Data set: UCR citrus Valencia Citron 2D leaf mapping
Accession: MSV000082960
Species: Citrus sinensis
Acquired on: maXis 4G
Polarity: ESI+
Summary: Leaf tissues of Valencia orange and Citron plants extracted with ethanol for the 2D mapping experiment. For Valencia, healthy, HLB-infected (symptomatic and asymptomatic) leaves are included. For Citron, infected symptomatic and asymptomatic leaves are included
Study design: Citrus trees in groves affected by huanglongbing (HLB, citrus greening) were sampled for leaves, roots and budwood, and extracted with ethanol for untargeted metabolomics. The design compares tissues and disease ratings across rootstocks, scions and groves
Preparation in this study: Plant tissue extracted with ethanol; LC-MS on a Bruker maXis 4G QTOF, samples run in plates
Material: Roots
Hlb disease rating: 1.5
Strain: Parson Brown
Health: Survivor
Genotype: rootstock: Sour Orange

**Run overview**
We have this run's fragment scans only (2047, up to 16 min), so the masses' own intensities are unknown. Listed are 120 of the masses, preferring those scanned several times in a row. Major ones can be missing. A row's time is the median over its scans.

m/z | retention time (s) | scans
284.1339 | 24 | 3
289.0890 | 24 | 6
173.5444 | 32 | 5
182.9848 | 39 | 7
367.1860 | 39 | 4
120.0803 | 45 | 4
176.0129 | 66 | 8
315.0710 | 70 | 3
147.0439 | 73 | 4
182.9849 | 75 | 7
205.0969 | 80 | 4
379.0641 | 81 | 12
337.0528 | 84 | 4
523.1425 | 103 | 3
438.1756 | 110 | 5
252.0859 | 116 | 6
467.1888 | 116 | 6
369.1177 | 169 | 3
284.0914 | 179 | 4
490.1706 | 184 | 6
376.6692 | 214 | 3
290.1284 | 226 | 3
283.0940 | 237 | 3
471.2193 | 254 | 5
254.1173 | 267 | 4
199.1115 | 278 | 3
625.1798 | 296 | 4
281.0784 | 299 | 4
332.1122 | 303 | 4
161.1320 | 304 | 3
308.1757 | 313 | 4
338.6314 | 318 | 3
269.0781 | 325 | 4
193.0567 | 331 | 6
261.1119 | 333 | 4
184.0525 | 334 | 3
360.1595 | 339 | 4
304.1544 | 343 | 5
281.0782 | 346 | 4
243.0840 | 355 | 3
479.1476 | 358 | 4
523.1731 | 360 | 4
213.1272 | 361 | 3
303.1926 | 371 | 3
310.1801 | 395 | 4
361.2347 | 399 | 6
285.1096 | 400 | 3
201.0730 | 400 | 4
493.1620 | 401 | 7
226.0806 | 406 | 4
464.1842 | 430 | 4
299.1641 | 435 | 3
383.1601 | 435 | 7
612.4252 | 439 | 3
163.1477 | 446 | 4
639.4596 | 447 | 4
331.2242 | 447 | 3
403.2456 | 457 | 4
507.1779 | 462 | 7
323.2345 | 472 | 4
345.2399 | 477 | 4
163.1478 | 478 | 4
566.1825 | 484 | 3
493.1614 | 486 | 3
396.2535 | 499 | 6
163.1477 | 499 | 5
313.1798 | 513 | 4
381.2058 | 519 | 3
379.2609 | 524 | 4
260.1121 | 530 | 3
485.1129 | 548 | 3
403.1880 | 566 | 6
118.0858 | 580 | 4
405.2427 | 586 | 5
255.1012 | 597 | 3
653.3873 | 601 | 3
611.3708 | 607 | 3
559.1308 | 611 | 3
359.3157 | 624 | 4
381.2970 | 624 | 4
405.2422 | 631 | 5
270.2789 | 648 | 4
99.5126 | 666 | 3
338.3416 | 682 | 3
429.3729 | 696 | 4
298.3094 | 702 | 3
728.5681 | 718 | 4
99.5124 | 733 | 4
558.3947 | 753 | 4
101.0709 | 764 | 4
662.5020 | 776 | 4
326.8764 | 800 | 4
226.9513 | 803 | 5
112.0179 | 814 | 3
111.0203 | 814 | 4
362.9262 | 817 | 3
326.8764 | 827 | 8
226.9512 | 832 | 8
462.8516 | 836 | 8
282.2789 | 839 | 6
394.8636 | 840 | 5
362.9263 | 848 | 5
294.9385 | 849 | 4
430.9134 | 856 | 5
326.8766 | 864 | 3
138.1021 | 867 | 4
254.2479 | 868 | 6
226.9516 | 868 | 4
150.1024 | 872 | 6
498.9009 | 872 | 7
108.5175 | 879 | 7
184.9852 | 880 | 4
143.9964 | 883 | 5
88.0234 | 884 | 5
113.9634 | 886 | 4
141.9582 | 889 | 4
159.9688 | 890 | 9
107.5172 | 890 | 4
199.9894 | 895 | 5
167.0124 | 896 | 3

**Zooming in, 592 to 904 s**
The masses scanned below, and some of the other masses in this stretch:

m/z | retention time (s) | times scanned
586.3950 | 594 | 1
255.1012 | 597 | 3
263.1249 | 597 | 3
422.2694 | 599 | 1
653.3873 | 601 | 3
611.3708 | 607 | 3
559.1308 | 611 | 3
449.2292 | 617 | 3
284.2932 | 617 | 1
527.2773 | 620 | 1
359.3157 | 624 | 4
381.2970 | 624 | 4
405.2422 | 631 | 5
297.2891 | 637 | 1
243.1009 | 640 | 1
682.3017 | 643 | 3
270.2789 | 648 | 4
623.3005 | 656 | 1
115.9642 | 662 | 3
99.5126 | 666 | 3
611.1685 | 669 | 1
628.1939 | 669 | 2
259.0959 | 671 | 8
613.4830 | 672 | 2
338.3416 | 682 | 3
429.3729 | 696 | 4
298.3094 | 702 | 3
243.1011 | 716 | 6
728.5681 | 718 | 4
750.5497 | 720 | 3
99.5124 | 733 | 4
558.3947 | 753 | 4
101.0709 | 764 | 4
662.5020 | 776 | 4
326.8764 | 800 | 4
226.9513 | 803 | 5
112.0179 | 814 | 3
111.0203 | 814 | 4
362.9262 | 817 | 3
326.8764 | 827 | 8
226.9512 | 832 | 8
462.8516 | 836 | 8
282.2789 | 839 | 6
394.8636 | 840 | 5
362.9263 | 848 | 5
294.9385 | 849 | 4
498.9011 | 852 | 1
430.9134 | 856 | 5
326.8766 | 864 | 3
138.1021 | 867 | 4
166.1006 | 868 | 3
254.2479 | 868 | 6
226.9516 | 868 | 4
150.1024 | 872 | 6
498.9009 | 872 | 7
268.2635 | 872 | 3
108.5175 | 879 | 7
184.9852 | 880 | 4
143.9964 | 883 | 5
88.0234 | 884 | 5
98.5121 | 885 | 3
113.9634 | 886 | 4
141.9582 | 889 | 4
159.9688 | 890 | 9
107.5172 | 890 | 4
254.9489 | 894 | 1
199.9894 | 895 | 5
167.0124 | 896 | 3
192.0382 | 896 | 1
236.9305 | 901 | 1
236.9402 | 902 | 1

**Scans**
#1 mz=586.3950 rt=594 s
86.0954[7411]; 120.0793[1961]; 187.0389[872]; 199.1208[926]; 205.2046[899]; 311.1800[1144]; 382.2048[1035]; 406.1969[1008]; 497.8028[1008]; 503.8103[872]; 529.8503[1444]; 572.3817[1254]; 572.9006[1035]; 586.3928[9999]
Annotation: Tentative composition C32H52N5O5+.

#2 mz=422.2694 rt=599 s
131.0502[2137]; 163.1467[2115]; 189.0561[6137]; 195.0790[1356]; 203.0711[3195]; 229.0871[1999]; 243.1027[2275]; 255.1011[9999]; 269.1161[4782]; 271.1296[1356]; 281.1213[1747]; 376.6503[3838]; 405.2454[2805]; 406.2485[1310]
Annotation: Tentative formulas, best first: C19H40N3O5S+, score 0.26.

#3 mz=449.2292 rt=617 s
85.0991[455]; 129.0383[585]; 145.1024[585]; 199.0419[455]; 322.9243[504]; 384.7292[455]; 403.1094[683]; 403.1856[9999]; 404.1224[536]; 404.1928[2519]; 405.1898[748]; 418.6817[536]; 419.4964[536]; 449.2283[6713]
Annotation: Ion C26H34NaO5+, likely [M+Na]+ of C26H34O5; structure open. This scan alone may not settle the call. Confidence 0.77.
Peaks: m/z 403.1856 C24H28NaO4+ (C2H6O lost); m/z 404.1928 C24H29NaO4+•; m/z 449.2283 precursor

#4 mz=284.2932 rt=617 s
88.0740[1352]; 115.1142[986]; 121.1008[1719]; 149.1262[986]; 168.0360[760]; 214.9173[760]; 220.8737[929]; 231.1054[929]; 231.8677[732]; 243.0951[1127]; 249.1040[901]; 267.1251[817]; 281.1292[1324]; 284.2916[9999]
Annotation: No confident match or formula.

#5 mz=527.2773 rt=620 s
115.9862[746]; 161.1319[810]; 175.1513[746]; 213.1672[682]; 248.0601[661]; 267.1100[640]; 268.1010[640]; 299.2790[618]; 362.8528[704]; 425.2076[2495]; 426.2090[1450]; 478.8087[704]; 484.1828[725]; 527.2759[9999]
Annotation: Low-mass fragments fit 161.1319 C12H17+.

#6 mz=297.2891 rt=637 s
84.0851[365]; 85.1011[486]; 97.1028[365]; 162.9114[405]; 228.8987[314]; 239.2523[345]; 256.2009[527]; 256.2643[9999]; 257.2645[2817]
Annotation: The ion is C18H37N2O+. This scan alone may not settle the call.

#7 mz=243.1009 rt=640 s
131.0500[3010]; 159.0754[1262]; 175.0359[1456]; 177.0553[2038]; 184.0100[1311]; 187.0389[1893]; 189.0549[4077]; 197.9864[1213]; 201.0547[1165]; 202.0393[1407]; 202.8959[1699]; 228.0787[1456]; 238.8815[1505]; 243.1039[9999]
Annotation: Mass differences fit C3H6 to 201.0547, C4H8 to 187.0389.

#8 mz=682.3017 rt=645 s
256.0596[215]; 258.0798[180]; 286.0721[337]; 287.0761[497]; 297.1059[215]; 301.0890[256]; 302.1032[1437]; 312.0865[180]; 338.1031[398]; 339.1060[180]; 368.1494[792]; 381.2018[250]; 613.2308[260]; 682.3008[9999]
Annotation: Tentative composition C40H44NO9+. Confidence 0.58.
Possible structures for C40H43NO9 [M+H]+ (probability): C=CC(C)(C)c1cc2c(O)c3c(c(C(C)(C)C=C)c2oc1=O)OC(C)(C)CC3c1c(OC)cc(O)c2c(=O)c3ccc(OC)c(OC)c3[nH]c12, p=0.20; not listed, p=0.80
Peaks: m/z 256.0596 C14H10NO4+; m/z 287.0761 C12H15O8+; m/z 312.0865 C17H14NO5+; m/z 368.1494 C21H22NO5+; m/z 613.2308 C35H35NO9+•; m/z 682.3008 precursor

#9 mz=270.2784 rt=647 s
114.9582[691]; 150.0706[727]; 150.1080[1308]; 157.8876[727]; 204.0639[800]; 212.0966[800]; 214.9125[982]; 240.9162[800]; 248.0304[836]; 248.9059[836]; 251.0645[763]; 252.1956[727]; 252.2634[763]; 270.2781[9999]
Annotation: Tentative composition C17H36NO+. This scan alone may not settle the call.

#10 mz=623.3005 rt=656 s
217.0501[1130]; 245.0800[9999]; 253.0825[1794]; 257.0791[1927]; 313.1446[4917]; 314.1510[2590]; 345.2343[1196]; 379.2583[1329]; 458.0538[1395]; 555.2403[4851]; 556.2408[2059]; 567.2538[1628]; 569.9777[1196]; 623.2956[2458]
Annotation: The ion is C39H43O7+. This scan alone may not settle the call.

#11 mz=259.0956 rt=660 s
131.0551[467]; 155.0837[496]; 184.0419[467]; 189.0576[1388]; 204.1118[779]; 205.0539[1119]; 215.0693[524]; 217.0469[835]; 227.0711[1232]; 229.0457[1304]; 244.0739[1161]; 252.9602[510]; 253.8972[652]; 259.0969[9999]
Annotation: Tentative composition C15H15O4+.

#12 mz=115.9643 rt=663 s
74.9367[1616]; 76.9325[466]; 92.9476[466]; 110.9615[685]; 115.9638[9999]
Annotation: Reads as inorganic or metal-containing ion. Confidence 0.65.

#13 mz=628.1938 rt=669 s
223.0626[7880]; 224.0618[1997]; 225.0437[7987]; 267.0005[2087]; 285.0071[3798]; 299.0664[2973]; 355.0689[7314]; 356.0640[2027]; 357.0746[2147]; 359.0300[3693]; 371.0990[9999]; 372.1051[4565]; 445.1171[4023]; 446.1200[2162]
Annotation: Reads as siloxane background ion. Confidence 0.95.

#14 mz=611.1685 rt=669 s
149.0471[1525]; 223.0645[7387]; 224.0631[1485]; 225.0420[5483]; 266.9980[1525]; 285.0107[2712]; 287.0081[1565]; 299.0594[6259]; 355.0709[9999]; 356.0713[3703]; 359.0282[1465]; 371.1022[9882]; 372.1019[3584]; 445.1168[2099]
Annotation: Reads as siloxane background ion. Confidence 0.95.

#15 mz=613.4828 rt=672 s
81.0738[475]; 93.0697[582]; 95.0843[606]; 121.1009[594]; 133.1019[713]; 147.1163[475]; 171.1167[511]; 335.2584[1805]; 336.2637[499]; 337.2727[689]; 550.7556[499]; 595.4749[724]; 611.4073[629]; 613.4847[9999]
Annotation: Low-mass fragments fit 171.1167 C13H15+, 147.1163 C11H15+, 121.1009 C9H13+, 93.0697 C7H9+.

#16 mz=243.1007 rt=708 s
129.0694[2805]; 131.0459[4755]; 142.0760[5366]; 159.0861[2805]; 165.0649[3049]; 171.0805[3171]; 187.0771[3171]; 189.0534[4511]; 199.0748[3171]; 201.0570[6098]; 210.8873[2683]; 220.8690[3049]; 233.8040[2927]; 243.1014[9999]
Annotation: The ion is C15H15O3+. This scan alone may not settle the call.

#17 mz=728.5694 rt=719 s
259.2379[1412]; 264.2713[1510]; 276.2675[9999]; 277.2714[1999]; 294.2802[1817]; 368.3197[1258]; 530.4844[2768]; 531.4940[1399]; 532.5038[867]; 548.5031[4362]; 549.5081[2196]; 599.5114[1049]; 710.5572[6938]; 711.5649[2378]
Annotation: [M+H]+ of HexCer 35:2;O3, C41H77NO9. Confidence 0.93.
Peaks: m/z 276.2675 C19H34N+; m/z 530.4844 C39H62+•; m/z 548.5031 C35H66NO3+ (C6H12O6 lost); m/z 710.5572 C41H76NO8+ (H2O lost); m/z 711.5649 C41H77NO8+•

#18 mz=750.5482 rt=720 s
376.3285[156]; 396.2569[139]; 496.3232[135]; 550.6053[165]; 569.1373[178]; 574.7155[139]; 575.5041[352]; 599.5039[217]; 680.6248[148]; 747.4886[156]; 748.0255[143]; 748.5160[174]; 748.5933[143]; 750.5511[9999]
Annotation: Elutes with scan 17, and together they fit one molecule, C41H77NO9, as [M+H]+ there and [M+Na]+ here. So this ion is probably C41H77NNaO9+.

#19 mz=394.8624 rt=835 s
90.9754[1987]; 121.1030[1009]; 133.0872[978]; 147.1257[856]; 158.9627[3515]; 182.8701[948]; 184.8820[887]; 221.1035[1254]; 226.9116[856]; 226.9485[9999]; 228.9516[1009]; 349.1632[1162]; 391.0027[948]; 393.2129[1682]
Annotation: Probably not a sample metabolite as such: salt cluster ion, C3H7O8Cl2Na5K+. This scan alone may not settle the call. Confidence 0.94.

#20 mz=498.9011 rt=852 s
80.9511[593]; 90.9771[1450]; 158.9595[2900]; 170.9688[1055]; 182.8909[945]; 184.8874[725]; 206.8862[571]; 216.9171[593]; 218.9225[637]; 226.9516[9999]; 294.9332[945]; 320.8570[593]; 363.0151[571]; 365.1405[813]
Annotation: Reads as salt cluster ion. Confidence 0.65.

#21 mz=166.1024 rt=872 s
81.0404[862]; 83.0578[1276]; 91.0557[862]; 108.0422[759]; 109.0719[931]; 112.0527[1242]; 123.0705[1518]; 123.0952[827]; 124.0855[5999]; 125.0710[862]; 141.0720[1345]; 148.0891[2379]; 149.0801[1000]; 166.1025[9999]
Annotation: Unassigned.

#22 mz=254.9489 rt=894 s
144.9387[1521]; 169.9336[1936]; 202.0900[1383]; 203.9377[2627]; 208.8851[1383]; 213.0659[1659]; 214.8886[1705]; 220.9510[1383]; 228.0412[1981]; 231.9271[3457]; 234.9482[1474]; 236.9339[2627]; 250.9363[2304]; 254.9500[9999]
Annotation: Reads as inorganic or metal-containing ion. Confidence 0.65.

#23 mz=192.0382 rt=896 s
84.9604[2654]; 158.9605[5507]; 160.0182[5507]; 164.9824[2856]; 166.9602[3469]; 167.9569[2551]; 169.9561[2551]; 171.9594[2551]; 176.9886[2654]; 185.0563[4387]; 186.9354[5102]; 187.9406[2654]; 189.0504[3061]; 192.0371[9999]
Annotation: Reads as inorganic or metal-containing ion. Confidence 0.65.

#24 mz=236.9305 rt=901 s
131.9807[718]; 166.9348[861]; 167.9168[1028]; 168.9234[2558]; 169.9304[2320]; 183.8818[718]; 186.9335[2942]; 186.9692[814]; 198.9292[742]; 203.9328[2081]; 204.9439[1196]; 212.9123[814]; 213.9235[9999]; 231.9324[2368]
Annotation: Reads as inorganic or metal-containing ion. Confidence 0.65.

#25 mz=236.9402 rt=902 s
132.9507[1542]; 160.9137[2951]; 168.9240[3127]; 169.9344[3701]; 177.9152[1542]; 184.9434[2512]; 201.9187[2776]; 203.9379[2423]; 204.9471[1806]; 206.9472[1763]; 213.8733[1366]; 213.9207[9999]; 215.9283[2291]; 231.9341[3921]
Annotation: Reads as inorganic or metal-containing ion. Confidence 0.65.

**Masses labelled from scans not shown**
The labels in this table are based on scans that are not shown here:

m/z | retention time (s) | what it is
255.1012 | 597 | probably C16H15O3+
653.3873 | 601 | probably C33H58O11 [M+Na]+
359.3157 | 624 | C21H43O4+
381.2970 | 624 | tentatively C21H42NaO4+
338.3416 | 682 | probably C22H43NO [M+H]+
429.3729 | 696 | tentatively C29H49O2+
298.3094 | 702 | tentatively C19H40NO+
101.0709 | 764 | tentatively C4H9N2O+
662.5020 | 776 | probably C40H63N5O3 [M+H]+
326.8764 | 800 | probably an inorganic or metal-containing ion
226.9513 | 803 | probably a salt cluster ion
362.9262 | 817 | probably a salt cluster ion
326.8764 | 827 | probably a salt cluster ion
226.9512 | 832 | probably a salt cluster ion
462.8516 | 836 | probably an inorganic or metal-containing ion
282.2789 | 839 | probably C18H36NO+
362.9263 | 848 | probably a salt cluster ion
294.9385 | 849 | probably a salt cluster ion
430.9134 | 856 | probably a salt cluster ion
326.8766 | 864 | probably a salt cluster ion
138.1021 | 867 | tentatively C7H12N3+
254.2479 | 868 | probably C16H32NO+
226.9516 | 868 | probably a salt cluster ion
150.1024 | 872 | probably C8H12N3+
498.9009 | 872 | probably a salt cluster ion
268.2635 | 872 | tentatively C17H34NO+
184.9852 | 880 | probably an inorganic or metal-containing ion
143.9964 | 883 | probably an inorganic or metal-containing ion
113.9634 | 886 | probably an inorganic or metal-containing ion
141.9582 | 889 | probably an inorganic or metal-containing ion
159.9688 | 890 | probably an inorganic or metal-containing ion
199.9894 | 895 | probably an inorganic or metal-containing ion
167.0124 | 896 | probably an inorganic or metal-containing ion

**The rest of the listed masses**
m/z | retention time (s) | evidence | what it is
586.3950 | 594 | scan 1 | tentatively C32H52N5O5+
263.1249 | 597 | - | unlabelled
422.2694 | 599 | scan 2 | unlabelled
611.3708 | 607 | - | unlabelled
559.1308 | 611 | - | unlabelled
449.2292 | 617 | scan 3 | probably C26H34O5 [M+Na]+
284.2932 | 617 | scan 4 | unlabelled
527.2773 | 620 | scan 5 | unlabelled
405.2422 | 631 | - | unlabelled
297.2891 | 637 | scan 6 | probably C18H37N2O+
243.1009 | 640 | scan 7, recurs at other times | unlabelled (perhaps background, or a peak's tail)
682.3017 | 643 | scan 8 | tentatively C40H44NO9+
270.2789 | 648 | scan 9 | tentatively C17H36NO+
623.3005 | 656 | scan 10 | probably C39H43O7+
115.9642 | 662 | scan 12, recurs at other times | probably an inorganic or metal-containing ion (perhaps background, or a peak's tail)
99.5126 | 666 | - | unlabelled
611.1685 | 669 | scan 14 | probably a siloxane background ion
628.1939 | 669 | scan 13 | probably a siloxane background ion
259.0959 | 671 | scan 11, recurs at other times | tentatively C15H15O4+ (perhaps background, or a peak's tail)
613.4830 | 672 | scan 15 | unlabelled
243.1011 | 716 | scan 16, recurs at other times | probably C15H15O3+ (perhaps background, or a peak's tail)
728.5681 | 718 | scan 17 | HexCer 35:2;O3, C41H77NO9 [M+H]+
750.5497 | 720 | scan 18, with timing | probably [M+Na]+ of the molecule that gives 728.5681 (HexCer 35:2;O3)
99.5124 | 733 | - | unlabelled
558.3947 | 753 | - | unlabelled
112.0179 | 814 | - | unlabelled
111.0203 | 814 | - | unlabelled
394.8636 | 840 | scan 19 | probably a salt cluster ion
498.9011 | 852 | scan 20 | probably a salt cluster ion
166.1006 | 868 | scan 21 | unlabelled
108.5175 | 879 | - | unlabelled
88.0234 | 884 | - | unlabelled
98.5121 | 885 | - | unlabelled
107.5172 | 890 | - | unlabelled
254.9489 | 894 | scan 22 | probably an inorganic or metal-containing ion
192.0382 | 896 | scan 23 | probably an inorganic or metal-containing ion
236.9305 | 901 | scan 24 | probably an inorganic or metal-containing ion
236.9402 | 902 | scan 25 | probably an inorganic or metal-containing ion

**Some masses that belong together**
- At 718 s, 2 masses probably come from one molecule, HexCer 35:2;O3 (C41H77NO9): 728.5681 [M+H]+ and 750.5497 [M+Na]+.